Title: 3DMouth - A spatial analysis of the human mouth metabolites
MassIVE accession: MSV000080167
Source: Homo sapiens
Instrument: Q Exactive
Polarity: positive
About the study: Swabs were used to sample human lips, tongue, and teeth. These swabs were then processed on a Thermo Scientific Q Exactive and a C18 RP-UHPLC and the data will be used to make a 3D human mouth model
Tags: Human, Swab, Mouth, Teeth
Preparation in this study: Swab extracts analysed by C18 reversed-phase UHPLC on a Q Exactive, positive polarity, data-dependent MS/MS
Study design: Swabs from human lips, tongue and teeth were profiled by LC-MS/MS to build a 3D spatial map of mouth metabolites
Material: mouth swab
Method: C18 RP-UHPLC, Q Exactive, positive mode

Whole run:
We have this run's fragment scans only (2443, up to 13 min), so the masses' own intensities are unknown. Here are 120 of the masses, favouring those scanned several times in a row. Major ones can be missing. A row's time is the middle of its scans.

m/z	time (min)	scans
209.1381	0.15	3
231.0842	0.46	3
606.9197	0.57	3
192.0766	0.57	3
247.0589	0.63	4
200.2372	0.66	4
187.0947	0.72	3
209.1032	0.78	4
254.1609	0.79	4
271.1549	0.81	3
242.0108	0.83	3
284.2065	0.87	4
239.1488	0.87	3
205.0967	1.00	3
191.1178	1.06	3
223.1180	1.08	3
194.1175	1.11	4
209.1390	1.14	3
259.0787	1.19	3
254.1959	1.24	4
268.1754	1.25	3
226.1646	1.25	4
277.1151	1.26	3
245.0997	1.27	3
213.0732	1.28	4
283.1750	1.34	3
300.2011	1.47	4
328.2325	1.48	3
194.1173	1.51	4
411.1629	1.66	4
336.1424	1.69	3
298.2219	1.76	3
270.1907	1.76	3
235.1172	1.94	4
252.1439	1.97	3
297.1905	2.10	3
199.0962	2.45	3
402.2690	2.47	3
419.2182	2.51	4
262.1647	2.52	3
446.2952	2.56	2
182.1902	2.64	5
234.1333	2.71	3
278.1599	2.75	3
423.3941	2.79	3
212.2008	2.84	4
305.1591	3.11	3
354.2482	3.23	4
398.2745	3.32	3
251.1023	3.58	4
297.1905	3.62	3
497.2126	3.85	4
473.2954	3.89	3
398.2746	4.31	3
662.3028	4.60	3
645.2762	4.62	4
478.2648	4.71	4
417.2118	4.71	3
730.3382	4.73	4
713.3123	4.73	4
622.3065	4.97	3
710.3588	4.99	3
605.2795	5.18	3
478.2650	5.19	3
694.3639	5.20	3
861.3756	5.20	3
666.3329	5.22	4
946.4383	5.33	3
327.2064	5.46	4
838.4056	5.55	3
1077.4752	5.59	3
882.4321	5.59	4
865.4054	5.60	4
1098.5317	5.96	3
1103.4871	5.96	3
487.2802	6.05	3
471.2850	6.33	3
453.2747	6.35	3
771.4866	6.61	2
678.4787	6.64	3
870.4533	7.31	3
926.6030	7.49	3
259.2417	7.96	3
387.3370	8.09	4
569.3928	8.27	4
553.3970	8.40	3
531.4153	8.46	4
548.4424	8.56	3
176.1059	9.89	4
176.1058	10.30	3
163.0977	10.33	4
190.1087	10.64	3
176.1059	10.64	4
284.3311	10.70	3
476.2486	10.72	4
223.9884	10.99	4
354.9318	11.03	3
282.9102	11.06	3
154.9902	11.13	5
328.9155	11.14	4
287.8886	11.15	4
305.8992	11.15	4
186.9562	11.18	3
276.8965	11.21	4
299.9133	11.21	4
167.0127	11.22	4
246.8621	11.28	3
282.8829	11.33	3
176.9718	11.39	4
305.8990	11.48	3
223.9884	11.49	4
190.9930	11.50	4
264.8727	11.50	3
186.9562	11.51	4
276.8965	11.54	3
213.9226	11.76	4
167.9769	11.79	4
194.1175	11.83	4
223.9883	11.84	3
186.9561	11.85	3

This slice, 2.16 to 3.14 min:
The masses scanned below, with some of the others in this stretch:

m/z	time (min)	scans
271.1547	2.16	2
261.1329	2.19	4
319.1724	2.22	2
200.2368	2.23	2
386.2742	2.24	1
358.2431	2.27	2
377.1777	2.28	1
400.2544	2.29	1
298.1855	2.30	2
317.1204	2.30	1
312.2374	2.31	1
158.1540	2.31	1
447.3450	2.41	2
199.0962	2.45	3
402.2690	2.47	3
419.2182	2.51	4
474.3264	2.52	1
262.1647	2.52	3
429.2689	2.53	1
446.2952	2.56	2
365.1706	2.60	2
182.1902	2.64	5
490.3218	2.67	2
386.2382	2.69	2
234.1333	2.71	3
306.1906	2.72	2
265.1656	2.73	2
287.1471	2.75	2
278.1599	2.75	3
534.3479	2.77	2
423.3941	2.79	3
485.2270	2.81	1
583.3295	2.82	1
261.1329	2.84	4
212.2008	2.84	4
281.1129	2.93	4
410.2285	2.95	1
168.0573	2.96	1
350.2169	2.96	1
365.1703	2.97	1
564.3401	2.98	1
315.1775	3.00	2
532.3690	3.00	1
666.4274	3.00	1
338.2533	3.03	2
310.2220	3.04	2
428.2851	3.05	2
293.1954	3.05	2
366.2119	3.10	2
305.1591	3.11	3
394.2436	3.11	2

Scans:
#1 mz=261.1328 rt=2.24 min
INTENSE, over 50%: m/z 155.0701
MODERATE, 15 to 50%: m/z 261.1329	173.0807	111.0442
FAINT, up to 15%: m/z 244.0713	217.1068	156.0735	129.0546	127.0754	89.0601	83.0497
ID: Probably not a sample metabolite as such: magnesium adduct ion, MgC12H19N3O2+. Confidence 0.65.

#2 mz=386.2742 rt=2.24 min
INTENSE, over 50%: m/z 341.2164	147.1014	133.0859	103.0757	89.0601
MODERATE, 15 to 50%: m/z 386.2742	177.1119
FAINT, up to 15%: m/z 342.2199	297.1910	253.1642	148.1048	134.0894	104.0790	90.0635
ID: Ion formula probably C17H40NO8+. Confidence 0.59.
Fragment ions: 386.2742: C17H40NO8+ precursor | 341.2164: C15H33O8+ (C2H7N lost) | 297.1910: C13H29O7+ (C4H11NO lost) | 253.1642: C11H25O6+ | 177.1119: C8H17O4+ | 147.1014: C7H15O3+ | 103.0757: C5H11O2+ | 89.0601: C4H9O2+

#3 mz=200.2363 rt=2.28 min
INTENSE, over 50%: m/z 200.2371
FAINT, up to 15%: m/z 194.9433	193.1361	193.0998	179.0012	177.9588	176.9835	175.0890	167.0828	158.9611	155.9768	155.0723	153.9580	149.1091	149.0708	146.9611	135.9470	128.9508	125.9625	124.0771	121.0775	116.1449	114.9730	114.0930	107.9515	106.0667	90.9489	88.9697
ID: Ion formula probably C13H30N+. A better scan would help confirm this.

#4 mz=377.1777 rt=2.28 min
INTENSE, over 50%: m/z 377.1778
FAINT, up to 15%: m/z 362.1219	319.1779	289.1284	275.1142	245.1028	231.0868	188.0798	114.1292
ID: The ion is C15H30NaO9+. Another ion of the same compound would help confirm this.

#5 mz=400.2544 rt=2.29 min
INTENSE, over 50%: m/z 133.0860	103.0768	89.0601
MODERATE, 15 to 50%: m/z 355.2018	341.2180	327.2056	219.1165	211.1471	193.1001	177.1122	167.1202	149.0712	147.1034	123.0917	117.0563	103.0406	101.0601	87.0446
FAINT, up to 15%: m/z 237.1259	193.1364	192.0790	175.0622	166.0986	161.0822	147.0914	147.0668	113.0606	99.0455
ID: C17H38NO9+; most likely C17H34O9 as [M+NH4]+. No structure assigned. A better scan would help confirm this. Confidence 0.77.
Fragment ions: 341.2180: C15H33O8+ (C2H5NO lost) | 327.2056: C17H29NO5+• | 177.1122: C8H17O4+ | 113.0606: C6H9O2+ | 101.0601: C5H9O2+ | 89.0601: C4H9O2+ | 87.0446: C4H7O2+

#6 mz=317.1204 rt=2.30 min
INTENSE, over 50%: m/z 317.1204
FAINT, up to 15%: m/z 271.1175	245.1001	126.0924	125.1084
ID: C12H22NaO8+; most likely C12H22O8 as [M+Na]+. No structure assigned. A better scan would help confirm this. Confidence 0.73.
Fragment ions: 317.1204: C12H22NaO8+ precursor | 245.1001: C9H18NaO6+ (C3H4O2 lost)
Ranked candidates for C12H22O8 [M+Na]+: O=C(O)CCOCCOCCOCCOCCC(=O)O 0.30 | C=CC(=O)OCC(O)COCC(O)COCC(O)CO 0.05 | other 0.65

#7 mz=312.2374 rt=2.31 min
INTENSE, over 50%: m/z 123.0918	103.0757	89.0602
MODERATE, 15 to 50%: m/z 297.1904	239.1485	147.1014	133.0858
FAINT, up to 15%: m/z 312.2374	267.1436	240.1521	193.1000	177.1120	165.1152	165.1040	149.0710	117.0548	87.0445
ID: Low-mass fragments fit 103.0757 C5H11O2+, 89.0602 C4H9O2+, 87.0445 C4H7O2+. No confident formula. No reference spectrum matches.

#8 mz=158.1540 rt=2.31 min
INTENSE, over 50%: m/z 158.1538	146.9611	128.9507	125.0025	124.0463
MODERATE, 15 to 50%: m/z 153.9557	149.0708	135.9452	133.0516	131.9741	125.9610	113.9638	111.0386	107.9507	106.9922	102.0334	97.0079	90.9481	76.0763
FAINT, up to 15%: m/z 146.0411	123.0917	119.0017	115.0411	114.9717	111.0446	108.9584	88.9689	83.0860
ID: C9H20NO+; most likely C9H19NO as [M+H]+. No structure assigned. Much of the strong signal is not assigned to this ion.

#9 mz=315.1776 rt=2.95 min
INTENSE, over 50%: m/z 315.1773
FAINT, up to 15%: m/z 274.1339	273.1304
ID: Ion formula probably C14H28NaO6+. Confidence 0.54.
Fragment ions: 315.1773: C14H28NaO6+ precursor | 273.1304: C11H22NaO6+ (C3H6 lost)

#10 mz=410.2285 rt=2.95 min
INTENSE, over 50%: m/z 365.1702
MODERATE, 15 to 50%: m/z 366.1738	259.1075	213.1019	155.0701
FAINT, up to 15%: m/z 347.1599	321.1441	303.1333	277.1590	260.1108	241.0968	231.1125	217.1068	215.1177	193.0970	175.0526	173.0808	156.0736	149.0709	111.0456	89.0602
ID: Ion formula probably C20H32N3O6+. Confidence 0.53.
Fragment ions: 365.1702: C18H25N2O6+ (C2H7N lost) | 347.1599: C18H23N2O5+ | 321.1441: C16H21N2O5+ (C4H11NO lost) | 231.1125: C13H15N2O2+ | 217.1068: C10H17O5+ | 215.1177: C13H15N2O+ | 213.1019: C13H13N2O+ | 193.0970: C10H13N2O2+ | 173.0808: C8H13O4+ | 149.0709: C8H9N2O+ | 89.0602: C4H9O2+

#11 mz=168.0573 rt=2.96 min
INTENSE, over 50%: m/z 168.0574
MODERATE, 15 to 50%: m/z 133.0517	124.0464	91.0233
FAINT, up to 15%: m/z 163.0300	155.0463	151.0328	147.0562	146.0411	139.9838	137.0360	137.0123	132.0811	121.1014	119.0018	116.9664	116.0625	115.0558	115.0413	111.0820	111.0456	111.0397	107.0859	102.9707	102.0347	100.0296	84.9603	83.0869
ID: Ion formula probably C9H11ClN+. Possibly formed in the source. Much of the strong signal is not assigned to this ion.

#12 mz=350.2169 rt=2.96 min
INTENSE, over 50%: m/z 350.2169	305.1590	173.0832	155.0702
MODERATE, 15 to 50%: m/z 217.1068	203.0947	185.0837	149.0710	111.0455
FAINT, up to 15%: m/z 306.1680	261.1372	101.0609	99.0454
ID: Losses from the precursor: C2H7N to 305.1590. Candidate ion formulas, none certain: C16H32NO7+, score 0.78. If C16H32NO7+: assigned ions: 305.1590 C14H25O7+, 217.1068 C10H17O5+, 101.0609 C5H9O2+. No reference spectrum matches.

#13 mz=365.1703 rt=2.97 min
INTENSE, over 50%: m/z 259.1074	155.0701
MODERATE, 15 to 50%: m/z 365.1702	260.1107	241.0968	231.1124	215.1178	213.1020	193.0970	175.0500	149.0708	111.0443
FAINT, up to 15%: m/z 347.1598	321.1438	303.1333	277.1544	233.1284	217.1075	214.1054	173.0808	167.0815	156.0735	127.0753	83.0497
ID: C18H25N2O6+; most likely C18H24N2O6 as [M+H]+. No structure assigned. Confidence 0.89.
Fragment ions: 365.1702: C18H25N2O6+ precursor | 347.1598: C18H23N2O5+ (H2O lost) | 321.1438: C16H21N2O5+ (C2H4O lost) | 303.1333: C16H19N2O4+ (C2H6O2 lost) | 277.1544: C15H21N2O3+ (C3H4O3 lost) | 259.1074: C14H15N2O3+ | 233.1284: C13H17N2O2+ | 231.1124: C13H15N2O2+ | 217.1075: C10H17O5+ | 215.1178: C13H15N2O+ | 213.1020: C13H13N2O+ | 193.0970: C10H13N2O2+ | 175.0500: C9H7N2O2+ | 173.0808: C8H13O4+ | 167.0815: C8H11N2O2+ | 149.0708: C8H9N2O+ | 127.0753: C7H11O2+ | 111.0443: C6H7O2+ | 83.0497: C5H7O+

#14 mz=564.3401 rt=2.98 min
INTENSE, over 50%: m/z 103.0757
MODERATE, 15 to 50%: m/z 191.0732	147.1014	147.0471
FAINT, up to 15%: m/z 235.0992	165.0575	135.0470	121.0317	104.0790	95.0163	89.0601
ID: Ion formula probably C24H54NO11S+. Confidence 0.86.
Fragment ions: 147.1014: C7H15O3+ | 147.0471: C6H11O2S+ | 135.0470: C5H11O2S+ | 121.0317: C4H9O2S+ | 103.0757: C5H11O2+ | 95.0163: C2H7O2S+ | 89.0601: C4H9O2+

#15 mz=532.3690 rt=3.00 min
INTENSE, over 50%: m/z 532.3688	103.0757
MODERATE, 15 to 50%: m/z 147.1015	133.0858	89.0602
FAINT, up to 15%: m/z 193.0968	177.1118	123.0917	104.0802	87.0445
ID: Ion formula probably C24H54NO11+. Confidence 0.54.
Fragment ions: 532.3688: C24H54NO11+ precursor | 177.1118: C8H17O4+ | 147.1015: C7H15O3+ | 103.0757: C5H11O2+ | 89.0602: C4H9O2+ | 87.0445: C4H7O2+
Ranked candidates for C24H50O11 [M+NH4]+: COCCOCCOCCOCCOCCOCCOCCOCCOCCOCCOC(C)C 0.38 | other 0.62

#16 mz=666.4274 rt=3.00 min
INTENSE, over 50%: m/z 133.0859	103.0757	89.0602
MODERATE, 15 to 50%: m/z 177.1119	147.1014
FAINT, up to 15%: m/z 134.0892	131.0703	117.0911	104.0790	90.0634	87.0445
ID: [M+NH4]+ of C29H60O15, probably COCCOCCOCCOCCOCCOCCOCCOCCOCCOCCOCCOCCOCCOCCO. Confidence 0.72. Likely class: Organooxygen compounds.
Fragment ions: 177.1119: C8H17O4+ | 147.1014: C7H15O3+ (piece *CCOCCOCCOC) | 131.0703: C6H11O3+ | 117.0911: C6H13O2+ | 103.0757: C5H11O2+ (piece *CCOCCOC) | 89.0602: C4H9O2+ | 87.0445: C4H7O2+
Ranked candidates for C29H60O15 [M+NH4]+: COCCOCCOCCOCCOCCOCCOCCOCCOCCOCCOCCOCCOCCOCCO 0.72 | other 0.28

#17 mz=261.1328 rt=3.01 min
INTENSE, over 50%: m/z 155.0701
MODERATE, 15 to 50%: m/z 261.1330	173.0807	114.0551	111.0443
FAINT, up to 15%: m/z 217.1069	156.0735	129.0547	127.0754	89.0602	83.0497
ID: Probably not a sample metabolite as such: magnesium adduct ion, MgC12H19N3O2+. Confidence 0.65.

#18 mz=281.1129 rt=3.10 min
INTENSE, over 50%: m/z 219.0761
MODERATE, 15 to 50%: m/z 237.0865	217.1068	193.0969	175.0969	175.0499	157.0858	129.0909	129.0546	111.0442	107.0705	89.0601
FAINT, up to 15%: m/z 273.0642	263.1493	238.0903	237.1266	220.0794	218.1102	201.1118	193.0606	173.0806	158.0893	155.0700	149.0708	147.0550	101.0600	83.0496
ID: The ion is C13H17N2O5+. Confidence 0.94. Likely class: Benzene and substituted derivatives.
Fragment ions: 237.0865: C11H13N2O4+ (C2H4O lost) | 219.0761: C11H11N2O3+ (C2H6O2 lost) | 193.0969: C10H13N2O2+ (C3H4O3 lost) | 193.0606: C9H9N2O3+ (C4H8O2 lost) | 175.0499: C9H7N2O2+ | 173.0806: C8H13O4+ | 157.0858: C8H13O3+ | 149.0708: C8H9N2O+ | 147.0550: C8H7N2O+ | 129.0909: C7H13O2+ | 129.0546: C6H9O3+ | 111.0442: C6H7O2+ | 107.0705: C4H11O3+ | 101.0600: C5H9O2+ | 89.0601: C4H9O2+ | 83.0496: C5H7O+

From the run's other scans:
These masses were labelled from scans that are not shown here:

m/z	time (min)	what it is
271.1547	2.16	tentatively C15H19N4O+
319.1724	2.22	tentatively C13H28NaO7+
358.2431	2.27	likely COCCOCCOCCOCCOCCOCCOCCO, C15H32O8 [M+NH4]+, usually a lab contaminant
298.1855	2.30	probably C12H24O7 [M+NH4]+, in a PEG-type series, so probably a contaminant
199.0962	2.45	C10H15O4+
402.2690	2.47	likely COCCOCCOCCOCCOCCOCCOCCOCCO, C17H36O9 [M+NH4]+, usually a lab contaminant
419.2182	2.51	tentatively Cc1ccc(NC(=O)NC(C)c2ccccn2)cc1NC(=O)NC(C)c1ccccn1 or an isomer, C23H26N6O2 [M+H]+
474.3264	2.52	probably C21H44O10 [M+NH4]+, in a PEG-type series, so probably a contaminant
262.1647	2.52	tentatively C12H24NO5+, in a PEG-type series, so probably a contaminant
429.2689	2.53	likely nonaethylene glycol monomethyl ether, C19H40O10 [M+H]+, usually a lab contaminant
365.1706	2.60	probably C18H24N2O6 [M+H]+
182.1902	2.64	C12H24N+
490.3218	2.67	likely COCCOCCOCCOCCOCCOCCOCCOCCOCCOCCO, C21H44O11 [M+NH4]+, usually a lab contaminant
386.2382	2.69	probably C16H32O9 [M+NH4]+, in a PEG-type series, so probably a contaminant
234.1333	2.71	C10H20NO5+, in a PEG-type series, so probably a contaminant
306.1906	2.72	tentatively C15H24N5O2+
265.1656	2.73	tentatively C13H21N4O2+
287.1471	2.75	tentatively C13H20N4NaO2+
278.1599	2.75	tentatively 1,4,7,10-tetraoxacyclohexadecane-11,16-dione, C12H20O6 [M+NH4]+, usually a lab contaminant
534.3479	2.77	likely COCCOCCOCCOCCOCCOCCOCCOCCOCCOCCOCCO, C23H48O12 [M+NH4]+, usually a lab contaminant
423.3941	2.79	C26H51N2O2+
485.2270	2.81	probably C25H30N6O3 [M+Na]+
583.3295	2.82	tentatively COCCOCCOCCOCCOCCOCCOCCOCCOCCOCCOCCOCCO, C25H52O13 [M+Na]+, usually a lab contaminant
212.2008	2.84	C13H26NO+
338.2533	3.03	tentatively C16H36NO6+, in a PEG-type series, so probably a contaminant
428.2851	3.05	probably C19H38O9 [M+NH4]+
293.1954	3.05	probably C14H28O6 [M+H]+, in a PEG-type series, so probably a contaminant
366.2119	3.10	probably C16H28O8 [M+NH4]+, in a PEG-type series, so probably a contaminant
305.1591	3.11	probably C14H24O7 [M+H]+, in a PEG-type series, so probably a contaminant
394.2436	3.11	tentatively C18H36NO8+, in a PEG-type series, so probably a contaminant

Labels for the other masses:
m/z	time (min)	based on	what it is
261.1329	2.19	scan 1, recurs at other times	probably a magnesium adduct ion (perhaps background, or a peak's tail)
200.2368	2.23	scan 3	tentatively C13H30N+
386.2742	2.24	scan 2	tentatively C17H40NO8+
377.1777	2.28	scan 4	probably C15H30NaO9+
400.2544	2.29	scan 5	probably C17H34O9 [M+NH4]+
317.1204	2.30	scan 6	probably C12H22O8 [M+Na]+
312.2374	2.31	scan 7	no label
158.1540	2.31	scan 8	probably C9H19NO [M+H]+ (the spectrum may be mixed)
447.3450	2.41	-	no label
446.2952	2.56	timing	probably [M+NH4]+ of the molecule that gives 429.2689 (likely nonaethylene glycol monomethyl ether), usually a lab contaminant
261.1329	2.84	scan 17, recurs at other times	probably a magnesium adduct ion (perhaps background, or a peak's tail)
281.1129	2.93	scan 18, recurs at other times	C13H17N2O5+ (perhaps background, or a peak's tail)
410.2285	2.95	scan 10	tentatively C20H32N3O6+
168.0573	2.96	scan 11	tentatively C9H11ClN+ (the spectrum may be mixed)
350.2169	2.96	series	probably an ethoxylated polymer, in a series 44.026 Da apart in neutral mass
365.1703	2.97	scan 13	probably C18H24N2O6 [M+H]+
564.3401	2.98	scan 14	tentatively C24H54NO11S+
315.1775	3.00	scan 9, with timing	probably [M+Na]+ of the molecule that gives 293.1954 (C14H28O6), in a PEG-type series, so probably a contaminant
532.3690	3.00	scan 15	tentatively C24H54NO11+
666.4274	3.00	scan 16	likely COCCOCCOCCOCCOCCOCCOCCOCCOCCOCCOCCOCCOCCOCCO, C29H60O15 [M+NH4]+, usually a lab contaminant
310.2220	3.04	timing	probably [M+NH4]+ of the molecule that gives 293.1954 (C14H28O6), in a PEG-type series, so probably a contaminant

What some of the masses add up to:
- At 2.53 min, 2 masses probably come from one molecule, likely nonaethylene glycol monomethyl ether (C19H40O10), usually a lab contaminant: 429.2689 [M+H]+ and 446.2952 [M+NH4]+.
- At 3.05 min, 3 masses probably come from one molecule, C14H28O6, in a PEG-type series, so probably a contaminant: 293.1954 [M+H]+, 315.1775 [M+Na]+ and 310.2220 [M+NH4]+.